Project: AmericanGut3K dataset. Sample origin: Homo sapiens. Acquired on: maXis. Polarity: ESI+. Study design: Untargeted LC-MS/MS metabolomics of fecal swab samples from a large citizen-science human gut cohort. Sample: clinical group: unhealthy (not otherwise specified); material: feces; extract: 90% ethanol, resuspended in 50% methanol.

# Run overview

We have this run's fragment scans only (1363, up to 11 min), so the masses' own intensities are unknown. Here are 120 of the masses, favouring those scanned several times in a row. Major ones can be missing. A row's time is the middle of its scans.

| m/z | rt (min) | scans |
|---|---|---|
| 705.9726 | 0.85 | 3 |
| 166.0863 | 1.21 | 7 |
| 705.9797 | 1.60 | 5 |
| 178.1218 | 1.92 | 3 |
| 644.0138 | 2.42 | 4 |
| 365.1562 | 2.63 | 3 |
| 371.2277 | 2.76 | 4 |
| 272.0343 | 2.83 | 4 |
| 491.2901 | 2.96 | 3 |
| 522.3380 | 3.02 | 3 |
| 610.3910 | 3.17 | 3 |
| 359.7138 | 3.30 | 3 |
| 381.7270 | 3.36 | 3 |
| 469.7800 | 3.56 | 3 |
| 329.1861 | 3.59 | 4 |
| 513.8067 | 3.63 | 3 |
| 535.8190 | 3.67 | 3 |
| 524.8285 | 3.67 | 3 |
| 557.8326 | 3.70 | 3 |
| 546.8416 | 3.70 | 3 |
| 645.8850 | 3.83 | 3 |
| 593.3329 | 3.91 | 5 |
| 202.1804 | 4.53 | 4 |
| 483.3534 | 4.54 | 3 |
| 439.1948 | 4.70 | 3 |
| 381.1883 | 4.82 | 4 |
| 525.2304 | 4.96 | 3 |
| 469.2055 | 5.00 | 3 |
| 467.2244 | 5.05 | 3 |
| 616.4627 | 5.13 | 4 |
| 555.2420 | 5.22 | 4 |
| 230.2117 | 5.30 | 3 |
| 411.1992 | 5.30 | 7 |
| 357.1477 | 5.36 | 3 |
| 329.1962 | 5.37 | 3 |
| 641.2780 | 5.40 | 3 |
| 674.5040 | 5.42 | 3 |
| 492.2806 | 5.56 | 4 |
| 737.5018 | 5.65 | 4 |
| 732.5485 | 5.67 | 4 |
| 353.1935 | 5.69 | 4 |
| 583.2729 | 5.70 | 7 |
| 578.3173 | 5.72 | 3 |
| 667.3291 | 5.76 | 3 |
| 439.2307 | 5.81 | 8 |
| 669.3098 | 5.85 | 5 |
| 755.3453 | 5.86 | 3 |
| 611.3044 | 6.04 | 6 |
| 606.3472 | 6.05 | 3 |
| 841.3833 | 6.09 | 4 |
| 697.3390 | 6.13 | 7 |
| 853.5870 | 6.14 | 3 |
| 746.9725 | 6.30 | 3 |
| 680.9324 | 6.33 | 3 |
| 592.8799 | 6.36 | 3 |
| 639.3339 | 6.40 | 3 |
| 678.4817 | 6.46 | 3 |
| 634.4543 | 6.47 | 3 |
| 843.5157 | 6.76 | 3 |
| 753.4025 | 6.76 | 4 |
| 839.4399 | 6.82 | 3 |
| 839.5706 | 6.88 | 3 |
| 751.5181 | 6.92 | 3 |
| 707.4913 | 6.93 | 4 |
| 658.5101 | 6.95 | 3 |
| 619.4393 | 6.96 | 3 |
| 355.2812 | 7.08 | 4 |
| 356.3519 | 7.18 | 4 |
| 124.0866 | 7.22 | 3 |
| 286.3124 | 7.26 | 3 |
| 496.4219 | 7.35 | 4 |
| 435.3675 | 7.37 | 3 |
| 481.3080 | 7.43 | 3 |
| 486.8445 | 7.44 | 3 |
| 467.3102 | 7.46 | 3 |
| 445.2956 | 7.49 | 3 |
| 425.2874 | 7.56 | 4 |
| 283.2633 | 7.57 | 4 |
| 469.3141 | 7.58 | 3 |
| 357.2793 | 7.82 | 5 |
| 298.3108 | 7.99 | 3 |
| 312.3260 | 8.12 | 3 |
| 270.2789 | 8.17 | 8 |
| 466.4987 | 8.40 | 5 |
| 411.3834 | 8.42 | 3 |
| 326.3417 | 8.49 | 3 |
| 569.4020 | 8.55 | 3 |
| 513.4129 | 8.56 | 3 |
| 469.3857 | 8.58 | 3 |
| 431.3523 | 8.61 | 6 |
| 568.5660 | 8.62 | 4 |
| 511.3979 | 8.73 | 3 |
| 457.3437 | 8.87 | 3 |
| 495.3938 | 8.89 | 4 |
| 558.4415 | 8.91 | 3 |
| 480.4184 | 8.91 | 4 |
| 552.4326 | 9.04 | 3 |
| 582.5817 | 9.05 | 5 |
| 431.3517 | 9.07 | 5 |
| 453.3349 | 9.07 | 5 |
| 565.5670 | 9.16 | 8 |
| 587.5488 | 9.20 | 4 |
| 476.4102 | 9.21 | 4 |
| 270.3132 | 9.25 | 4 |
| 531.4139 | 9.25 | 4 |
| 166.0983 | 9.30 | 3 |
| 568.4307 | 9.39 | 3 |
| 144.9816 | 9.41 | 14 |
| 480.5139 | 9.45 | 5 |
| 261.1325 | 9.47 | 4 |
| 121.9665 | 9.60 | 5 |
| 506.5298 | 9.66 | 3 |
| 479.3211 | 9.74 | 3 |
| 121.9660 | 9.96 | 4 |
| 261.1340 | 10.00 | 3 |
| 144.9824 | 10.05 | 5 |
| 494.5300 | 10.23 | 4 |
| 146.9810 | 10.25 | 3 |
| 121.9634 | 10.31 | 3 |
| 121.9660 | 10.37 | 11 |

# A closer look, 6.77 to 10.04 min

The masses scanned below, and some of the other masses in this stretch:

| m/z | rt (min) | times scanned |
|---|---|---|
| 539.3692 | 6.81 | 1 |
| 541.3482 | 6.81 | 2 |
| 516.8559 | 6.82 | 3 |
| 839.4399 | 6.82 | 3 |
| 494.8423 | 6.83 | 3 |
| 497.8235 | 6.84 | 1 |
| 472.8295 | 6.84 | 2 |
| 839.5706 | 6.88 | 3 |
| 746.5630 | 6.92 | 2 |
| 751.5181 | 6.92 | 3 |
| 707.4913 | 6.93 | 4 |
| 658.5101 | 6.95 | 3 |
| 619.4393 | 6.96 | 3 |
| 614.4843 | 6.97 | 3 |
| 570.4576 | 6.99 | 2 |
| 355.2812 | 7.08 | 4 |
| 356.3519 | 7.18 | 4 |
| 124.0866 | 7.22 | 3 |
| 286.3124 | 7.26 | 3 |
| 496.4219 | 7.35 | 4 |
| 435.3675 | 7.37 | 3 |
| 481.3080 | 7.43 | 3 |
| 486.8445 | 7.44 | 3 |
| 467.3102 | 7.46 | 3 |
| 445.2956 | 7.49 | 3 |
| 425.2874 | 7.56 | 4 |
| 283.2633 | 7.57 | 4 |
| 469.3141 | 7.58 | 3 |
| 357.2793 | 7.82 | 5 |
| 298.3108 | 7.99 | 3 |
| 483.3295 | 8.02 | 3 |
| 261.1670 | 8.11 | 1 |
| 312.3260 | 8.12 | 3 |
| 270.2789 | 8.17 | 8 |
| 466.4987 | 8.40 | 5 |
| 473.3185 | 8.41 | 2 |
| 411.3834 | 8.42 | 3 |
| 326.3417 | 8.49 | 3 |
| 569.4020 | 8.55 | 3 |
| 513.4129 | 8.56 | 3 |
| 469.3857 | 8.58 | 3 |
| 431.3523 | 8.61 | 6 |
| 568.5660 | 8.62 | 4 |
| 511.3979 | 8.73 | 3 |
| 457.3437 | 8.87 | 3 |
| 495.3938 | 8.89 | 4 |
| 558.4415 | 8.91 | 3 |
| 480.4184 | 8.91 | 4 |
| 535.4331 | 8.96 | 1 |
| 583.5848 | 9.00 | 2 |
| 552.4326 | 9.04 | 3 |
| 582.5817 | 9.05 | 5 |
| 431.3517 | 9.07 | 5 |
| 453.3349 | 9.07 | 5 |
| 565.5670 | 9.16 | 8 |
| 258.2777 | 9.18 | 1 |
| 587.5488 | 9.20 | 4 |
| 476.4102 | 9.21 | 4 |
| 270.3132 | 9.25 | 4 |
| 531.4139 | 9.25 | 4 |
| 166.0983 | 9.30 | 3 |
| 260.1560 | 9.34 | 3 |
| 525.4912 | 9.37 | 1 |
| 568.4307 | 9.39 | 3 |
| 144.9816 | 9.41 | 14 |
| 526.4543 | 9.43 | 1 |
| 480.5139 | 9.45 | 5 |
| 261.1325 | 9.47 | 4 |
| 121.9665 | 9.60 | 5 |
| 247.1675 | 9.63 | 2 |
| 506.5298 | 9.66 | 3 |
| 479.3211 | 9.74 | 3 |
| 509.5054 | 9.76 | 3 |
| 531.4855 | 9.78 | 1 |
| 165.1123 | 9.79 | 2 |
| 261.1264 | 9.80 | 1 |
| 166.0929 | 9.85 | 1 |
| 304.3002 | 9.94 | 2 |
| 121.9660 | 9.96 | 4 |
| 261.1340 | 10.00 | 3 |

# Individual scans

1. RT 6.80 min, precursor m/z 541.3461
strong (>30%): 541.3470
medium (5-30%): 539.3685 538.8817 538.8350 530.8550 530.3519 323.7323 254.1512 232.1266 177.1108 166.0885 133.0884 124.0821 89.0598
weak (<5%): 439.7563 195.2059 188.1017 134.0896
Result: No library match. No formula scored well. Low-mass fragments fit 89.0598 C4H9O2+.

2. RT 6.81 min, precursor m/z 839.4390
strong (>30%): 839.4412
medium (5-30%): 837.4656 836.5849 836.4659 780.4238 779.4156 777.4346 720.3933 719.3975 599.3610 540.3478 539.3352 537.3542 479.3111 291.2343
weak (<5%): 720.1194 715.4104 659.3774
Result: Tentative composition C41H68NaO16+. A better scan would help confirm this. Estimated probability 0.78.
Peak assignments:
- 839.4412 precursor
- 779.4156 C39H64NaO14+ loss of C2H4O2
- 777.4346 C40H66NaO13+ loss of CH2O3
- 659.3774 C35H56NaO10+
- 599.3610 C28H55O13+
- 539.3352 C31H48NaO6+
- 537.3542 C32H50NaO5+
- 479.3111 C29H44NaO4+

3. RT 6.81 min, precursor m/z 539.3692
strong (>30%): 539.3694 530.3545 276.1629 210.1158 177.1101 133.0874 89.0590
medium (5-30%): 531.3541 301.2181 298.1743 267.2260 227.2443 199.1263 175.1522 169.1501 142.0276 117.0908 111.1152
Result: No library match. No formula scored well. Low-mass fragments fit 89.0590 C4H9O2+.

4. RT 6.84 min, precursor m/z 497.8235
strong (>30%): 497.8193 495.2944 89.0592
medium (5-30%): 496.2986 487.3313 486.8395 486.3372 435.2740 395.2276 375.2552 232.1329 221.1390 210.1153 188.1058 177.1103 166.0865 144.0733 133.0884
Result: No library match. No formula scored well. Low-mass fragments fit 89.0592 C4H9O2+.

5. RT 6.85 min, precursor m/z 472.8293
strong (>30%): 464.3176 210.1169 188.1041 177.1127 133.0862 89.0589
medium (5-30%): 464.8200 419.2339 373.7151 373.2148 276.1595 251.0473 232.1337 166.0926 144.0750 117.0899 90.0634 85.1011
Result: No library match. No formula scored well. Low-mass fragments fit 133.0862 C6H13O3+, 89.0589 C4H9O2+, 85.1011 C6H13+.

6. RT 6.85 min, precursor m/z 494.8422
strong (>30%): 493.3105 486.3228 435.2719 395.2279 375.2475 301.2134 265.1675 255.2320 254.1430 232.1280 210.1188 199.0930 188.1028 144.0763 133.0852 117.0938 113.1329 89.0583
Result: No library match. No formula scored well. Low-mass fragments fit 113.1329 C8H17+.

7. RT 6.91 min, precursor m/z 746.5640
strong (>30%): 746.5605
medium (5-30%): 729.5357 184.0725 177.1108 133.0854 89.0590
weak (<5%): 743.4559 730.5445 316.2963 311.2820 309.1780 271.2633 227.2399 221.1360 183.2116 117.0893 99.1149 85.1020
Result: Ion C37H80NO13+, likely [M+NH4]+ of C37H76O13; structure open. Estimated probability 0.91.
Candidates for C37H76O13 [M+NH4]+, with the chance of each:
- 0.34 CCCCCCCCCCCCCOCCOCCOCCOCCOCCOCCOCCOCCOCCOCCOCCOCCO
- 0.06 CC(C)CCCCCCCCCCOCCOCCOCCOCCOCCOCCOCCOCCOCCOCCOCCOCCO
- 0.60 something else
Peak assignments:
- 746.5605 precursor
- 729.5357 C37H77O13+ loss of NH3
- 271.2633 C17H35O2+
- 133.0854 C6H13O3+
- 89.0590 C4H9O2+
- 85.1020 C6H13+

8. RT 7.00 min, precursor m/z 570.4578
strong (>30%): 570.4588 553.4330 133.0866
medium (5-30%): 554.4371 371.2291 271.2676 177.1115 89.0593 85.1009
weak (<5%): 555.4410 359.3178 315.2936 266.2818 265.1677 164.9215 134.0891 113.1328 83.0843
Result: Ion C29H64NO9+, likely [M+NH4]+ of C29H60O9; structure open. Estimated probability 0.94.
Candidates for C29H60O9 [M+NH4]+, with the chance of each:
- 0.33 CCCCCCCCCCCCCOCCOCCOCCOCCOCCOCCOCCOCCO
- 0.07 CC(C)CCCCCCCCCCOCCOCCOCCOCCOCCOCCOCCOCCO
- 0.60 something else
Peak assignments:
- 570.4588 precursor
- 553.4330 C29H61O9+ loss of NH3
- 371.2291 C16H35O9+
- 133.0866 C6H13O3+
- 113.1328 C8H17+
- 89.0593 C4H9O2+
- 85.1009 C6H13+

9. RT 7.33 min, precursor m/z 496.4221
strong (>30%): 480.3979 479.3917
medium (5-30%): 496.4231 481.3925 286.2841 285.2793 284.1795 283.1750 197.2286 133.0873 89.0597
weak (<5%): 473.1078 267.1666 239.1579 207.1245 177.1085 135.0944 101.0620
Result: Composition C26H58NO7+; not identified further. Estimated probability 0.97. Likely class: Organooxygen compounds.
Peak assignments:
- 496.4231 precursor
- 479.3917 C26H55O7+ loss of NH3
- 283.1750 C12H27O7+

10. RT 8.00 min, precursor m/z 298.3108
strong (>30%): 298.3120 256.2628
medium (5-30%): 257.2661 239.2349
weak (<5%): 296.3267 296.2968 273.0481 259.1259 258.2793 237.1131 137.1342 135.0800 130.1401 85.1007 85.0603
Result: Ion C19H40NO+, likely [M+H]+ of C19H39NO; structure open. Estimated probability 0.90.
Candidates for C19H39NO [M+H]+, with the chance of each:
- 0.14 Hexadecanoic acid propylamide, CCCCCCCCCCCCCCCC(=O)NCCC
- 0.05 Palmitoylisopropylamide, CCCCCCCCCCCCCCCC(=O)NC(C)C
- 0.81 something else
Peak assignments:
- 298.3120 precursor
- 258.2793 C16H36NO+ loss of C3H4
- 256.2628 C16H34NO+ loss of C3H6
- 239.2349 C16H31O+ loss of C3H9N
- 85.1007 C6H13+

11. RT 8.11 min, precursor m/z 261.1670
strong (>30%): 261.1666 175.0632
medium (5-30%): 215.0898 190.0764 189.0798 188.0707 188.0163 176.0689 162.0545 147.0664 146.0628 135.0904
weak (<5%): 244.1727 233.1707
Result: Tentative composition C16H22NO2+. What was isolated is the M+1 isotope of that ion.

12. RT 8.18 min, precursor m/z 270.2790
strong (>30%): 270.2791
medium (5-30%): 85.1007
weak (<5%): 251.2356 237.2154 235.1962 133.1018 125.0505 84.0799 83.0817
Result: Composition C17H36NO+; not identified further. Estimated probability 0.98.
Candidates for C17H35NO [M+H]+, with the chance of each:
- 0.06 N-heptadecylidenehydroxylamine, CCCCCCCCCCCCCCCCC=NO
- 0.05 3-methoxy-1-(3-propylnonyl)pyrrolidine, CCCCCCC(CCC)CCN1CCC(OC)C1
- 0.04 3-[4-(2-ethyl-3-methylhexyl)piperidin-1-yl]propan-1-ol, CCCC(C)C(CC)CC1CCN(CCCO)CC1
- 0.85 something else
Peak assignments:
- 270.2791 precursor
- 85.1007 C6H13+
- 84.0799 C5H10N+

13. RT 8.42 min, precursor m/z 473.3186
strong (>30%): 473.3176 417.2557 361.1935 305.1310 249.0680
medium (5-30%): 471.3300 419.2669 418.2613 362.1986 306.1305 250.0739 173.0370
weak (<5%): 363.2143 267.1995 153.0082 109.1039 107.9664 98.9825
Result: Ion C29H46O3P+, likely [M+H]+ of C29H45O3P; structure open. Estimated probability 0.91.
Candidates for C29H45O3P [M+H]+, with the chance of each:
- 0.25 CC(C)(C)c1ccc(OP(C)(=O)Oc2ccc(C(C)(C)C)cc2C(C)(C)C)c(C(C)(C)C)c1
- 0.14 bis(2,4-ditert-butylphenyl) methyl phosphite, COP(Oc1ccc(C(C)(C)C)cc1C(C)(C)C)Oc1ccc(C(C)(C)C)cc1C(C)(C)C
- 0.11 Cc1cc(C(C)(C)C)c(OP(O)Oc2ccc(C(C)(C)C)cc2C(C)(C)C)c(C(C)(C)C)c1
- 0.50 something else
Peak assignments:
- 473.3176 precursor
- 417.2557 C25H38O3P+ loss of C4H8
- 361.1935 C21H30O3P+
- 305.1310 C17H22O3P+
- 173.0370 C7H10O3P+

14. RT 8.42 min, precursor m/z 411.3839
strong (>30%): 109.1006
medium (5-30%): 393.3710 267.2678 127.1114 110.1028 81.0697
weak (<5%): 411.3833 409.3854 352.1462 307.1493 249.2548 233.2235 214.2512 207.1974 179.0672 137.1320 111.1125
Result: Composition C26H51O3+; not identified further. Estimated probability 1.00. Likely class: Fatty Acyls.
Peak assignments:
- 411.3833 precursor
- 393.3710 C26H49O2+ loss of H2O
- 267.2678 C18H35O+
- 127.1114 C8H15O+
- 109.1006 C8H13+
- 81.0697 C6H9+

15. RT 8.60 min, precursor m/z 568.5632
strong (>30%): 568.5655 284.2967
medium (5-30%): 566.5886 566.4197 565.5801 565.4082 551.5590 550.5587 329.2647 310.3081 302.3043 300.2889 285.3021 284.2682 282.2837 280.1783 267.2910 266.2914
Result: Composition C36H74NO3+; not identified further. A better scan would help confirm this.

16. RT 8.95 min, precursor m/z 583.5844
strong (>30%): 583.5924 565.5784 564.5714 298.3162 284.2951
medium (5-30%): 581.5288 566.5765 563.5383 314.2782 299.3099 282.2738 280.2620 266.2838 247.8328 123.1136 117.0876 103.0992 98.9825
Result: Composition C37H76NO3+; not identified further. What was isolated is the M+1 isotope of that ion.

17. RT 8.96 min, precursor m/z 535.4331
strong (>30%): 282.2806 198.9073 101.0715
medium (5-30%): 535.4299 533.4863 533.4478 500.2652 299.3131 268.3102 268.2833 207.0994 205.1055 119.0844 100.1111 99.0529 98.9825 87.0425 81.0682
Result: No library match. No formula scored well. Low-mass fragments fit 101.0715 C4H9N2O+, 100.1111 C6H14N+.

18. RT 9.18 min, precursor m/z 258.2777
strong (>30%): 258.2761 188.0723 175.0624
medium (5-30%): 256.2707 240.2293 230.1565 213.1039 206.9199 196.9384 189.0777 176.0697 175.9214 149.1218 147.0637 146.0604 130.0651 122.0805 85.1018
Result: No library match. No formula scored well.

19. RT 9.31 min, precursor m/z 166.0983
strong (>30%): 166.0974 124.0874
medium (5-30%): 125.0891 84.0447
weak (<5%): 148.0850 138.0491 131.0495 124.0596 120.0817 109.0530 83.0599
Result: Ion C8H12N3O+, likely [M+H]+ of C8H11N3O; structure open. Estimated probability 0.94.
Candidates for C8H11N3O [M+H]+, with the chance of each:
- 0.05 N-(4,6-dimethylpyrimidin-2-yl)acetamide, CC(=O)Nc1nc(C)cc(C)n1
- 0.05 N-(2,5-dimethylpyrimidin-4-yl)acetamide, CC(=O)Nc1nc(C)ncc1C (in silico)
- 0.90 something else
Peak assignments:
- 166.0974 precursor
- 124.0874 C6H10N3+ loss of C2H2O
- 84.0447 C4H6NO+ loss of C4H6N2
- 83.0599 C4H7N2+ loss of C4H5NO

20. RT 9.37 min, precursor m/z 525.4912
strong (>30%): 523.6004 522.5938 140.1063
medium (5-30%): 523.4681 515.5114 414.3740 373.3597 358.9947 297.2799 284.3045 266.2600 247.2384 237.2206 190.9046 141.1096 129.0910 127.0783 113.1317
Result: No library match. No formula scored well. Low-mass fragments fit 129.0910 C7H13O2+, 113.1317 C8H17+.

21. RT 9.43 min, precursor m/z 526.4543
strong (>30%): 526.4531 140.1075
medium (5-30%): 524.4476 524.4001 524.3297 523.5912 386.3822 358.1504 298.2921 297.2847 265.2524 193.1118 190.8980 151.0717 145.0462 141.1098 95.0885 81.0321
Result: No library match. No formula scored well. Low-mass fragments fit 140.1075 C8H14NO+.

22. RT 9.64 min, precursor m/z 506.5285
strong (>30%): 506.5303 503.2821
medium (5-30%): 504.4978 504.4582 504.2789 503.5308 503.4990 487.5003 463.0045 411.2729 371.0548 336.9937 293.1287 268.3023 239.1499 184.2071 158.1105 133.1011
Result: Tentative composition C34H68NO+. A better scan would help confirm this.

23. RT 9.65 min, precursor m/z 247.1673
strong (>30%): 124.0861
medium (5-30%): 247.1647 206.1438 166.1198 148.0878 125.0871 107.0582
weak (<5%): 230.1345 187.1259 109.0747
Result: Tentative composition C12H19N6+. A better scan would help confirm this. Estimated probability 0.90.
Peak assignments:
- 247.1647 precursor
- 124.0861 C6H10N3+

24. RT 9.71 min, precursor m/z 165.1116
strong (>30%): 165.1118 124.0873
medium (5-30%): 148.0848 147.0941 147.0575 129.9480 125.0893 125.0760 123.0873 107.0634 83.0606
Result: Tentative composition C6H14N4Na+. The call may need more than this one scan. Estimated probability 0.71.
Peak assignments:
- 165.1118 precursor
- 148.0848 C6H11N3Na+ loss of NH3
- 124.0873 C6H10N3+
- 83.0606 C4H7N2+ loss of C2H7N2Na

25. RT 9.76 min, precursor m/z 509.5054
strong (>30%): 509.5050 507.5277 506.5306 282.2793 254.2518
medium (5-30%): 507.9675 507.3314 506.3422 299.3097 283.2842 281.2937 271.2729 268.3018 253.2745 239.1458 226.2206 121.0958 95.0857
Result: Tentative composition C32H65N2O2+. A better scan would help confirm this.

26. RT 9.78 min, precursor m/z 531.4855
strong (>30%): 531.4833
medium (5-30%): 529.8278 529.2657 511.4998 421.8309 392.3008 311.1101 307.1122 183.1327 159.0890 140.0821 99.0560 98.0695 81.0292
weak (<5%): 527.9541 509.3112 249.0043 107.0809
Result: Tentative composition C32H64N2NaO2+. Another ion of the same compound would help confirm this.

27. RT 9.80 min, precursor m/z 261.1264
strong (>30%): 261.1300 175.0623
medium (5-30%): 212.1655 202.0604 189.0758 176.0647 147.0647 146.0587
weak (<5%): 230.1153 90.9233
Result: Tentative composition C19H17O+. A better scan would help confirm this.

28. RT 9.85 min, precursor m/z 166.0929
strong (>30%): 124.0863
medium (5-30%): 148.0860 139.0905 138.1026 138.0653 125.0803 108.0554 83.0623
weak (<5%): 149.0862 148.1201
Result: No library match. No formula scored well.

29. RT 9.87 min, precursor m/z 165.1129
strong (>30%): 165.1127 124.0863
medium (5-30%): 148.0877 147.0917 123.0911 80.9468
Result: Composition C8H13N4+; not identified further. Estimated probability 0.93.
Peak assignments:
- 165.1127 precursor
- 124.0863 C6H10N3+ loss of C2H3N
- 123.0911 C7H11N2+ loss of CH2N2

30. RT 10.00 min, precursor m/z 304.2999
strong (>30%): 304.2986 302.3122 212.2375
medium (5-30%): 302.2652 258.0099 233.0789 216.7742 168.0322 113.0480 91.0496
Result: [M]+ of C21H38N; a weak lead is Benzododecinium, CCCCCCCCCCCC[N+](C)(C)Cc1ccccc1 or something close to it.

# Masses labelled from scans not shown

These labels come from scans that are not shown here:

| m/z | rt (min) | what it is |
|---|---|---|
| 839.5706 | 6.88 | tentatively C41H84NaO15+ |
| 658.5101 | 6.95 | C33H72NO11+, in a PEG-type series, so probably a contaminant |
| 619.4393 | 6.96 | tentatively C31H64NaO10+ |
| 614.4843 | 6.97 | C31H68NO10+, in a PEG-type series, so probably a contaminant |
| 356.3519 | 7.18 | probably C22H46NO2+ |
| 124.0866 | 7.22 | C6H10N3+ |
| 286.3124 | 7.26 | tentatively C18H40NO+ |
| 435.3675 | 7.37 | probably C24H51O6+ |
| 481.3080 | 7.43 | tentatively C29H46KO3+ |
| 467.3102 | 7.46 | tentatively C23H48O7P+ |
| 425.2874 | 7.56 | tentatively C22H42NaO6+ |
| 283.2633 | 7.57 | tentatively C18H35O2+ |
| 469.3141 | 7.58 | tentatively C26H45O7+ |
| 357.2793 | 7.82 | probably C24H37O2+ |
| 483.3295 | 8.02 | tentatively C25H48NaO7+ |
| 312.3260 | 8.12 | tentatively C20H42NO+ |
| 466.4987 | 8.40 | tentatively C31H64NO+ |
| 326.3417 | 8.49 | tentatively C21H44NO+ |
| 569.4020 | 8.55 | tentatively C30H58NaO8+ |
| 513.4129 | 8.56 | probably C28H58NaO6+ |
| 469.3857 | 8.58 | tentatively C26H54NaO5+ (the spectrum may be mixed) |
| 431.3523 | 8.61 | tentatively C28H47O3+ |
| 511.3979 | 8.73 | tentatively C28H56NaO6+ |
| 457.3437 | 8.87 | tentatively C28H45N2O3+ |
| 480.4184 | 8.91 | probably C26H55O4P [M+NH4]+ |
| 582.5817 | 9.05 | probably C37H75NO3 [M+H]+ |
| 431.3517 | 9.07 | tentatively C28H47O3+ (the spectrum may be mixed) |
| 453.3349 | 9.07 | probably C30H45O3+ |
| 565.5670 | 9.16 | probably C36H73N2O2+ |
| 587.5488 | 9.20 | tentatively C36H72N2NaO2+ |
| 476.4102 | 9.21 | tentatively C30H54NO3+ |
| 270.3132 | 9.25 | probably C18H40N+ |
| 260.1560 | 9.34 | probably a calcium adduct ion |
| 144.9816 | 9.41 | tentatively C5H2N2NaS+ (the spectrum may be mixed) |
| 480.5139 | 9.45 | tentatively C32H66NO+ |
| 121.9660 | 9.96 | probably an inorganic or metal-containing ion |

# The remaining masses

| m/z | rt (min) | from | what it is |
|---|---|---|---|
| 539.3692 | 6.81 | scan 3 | unassigned |
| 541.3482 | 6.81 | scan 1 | unassigned |
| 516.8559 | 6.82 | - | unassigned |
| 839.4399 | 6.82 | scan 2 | tentatively C41H68NaO16+ |
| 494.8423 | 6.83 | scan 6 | unassigned |
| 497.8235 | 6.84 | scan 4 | unassigned |
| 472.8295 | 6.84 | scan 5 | unassigned |
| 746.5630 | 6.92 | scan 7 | probably C37H76O13 [M+NH4]+, in a PEG-type series, so probably a contaminant |
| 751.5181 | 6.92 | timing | probably [M+Na]+ of the molecule that gives 746.5630 (C37H76O13), in a PEG-type series, so probably a contaminant |
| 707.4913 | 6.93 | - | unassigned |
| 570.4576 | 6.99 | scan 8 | probably C29H60O9 [M+NH4]+, in a PEG-type series, so probably a contaminant |
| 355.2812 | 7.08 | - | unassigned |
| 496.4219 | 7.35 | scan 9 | C26H58NO7+ |
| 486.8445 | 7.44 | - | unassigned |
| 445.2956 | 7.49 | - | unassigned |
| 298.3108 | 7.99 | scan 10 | probably C19H39NO [M+H]+ |
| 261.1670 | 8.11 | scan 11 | perhaps an isotope peak of C16H22NO2+ |
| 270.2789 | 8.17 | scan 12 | C17H36NO+ |
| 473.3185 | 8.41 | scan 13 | probably C29H45O3P [M+H]+ |
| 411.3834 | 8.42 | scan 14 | C26H51O3+ |
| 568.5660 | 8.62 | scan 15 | probably C36H74NO3+ |
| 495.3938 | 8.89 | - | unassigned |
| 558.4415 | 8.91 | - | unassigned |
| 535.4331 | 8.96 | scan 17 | unassigned |
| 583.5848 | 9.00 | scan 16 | perhaps an isotope peak of C37H76NO3+ |
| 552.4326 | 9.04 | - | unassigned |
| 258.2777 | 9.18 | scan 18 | unassigned |
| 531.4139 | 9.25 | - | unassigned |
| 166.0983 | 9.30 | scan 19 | probably C8H11N3O [M+H]+ |
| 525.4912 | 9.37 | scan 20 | unassigned |
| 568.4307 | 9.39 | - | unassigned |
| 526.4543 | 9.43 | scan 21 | unassigned |
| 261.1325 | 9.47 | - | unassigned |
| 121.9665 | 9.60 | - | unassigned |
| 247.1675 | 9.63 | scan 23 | tentatively C12H19N6+ |
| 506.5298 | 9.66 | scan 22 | tentatively C34H68NO+ |
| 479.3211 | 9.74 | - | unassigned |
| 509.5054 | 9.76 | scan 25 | tentatively C32H65N2O2+ |
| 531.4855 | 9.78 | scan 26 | tentatively C32H64N2NaO2+ |
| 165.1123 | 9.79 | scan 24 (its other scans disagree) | tentatively C6H14N4Na+ |
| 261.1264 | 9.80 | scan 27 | tentatively C19H17O+ |
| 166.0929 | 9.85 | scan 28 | unassigned |
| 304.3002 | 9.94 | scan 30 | tentatively Benzododecinium or an isomer, C21H38N [M]+, usually a lab contaminant |
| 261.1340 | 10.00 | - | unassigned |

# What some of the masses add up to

- At 6.92 min, 2 masses probably come from one molecule, C37H76O13, in a PEG-type series, so probably a contaminant: 746.5630 [M+NH4]+ and 751.5181 [M+Na]+.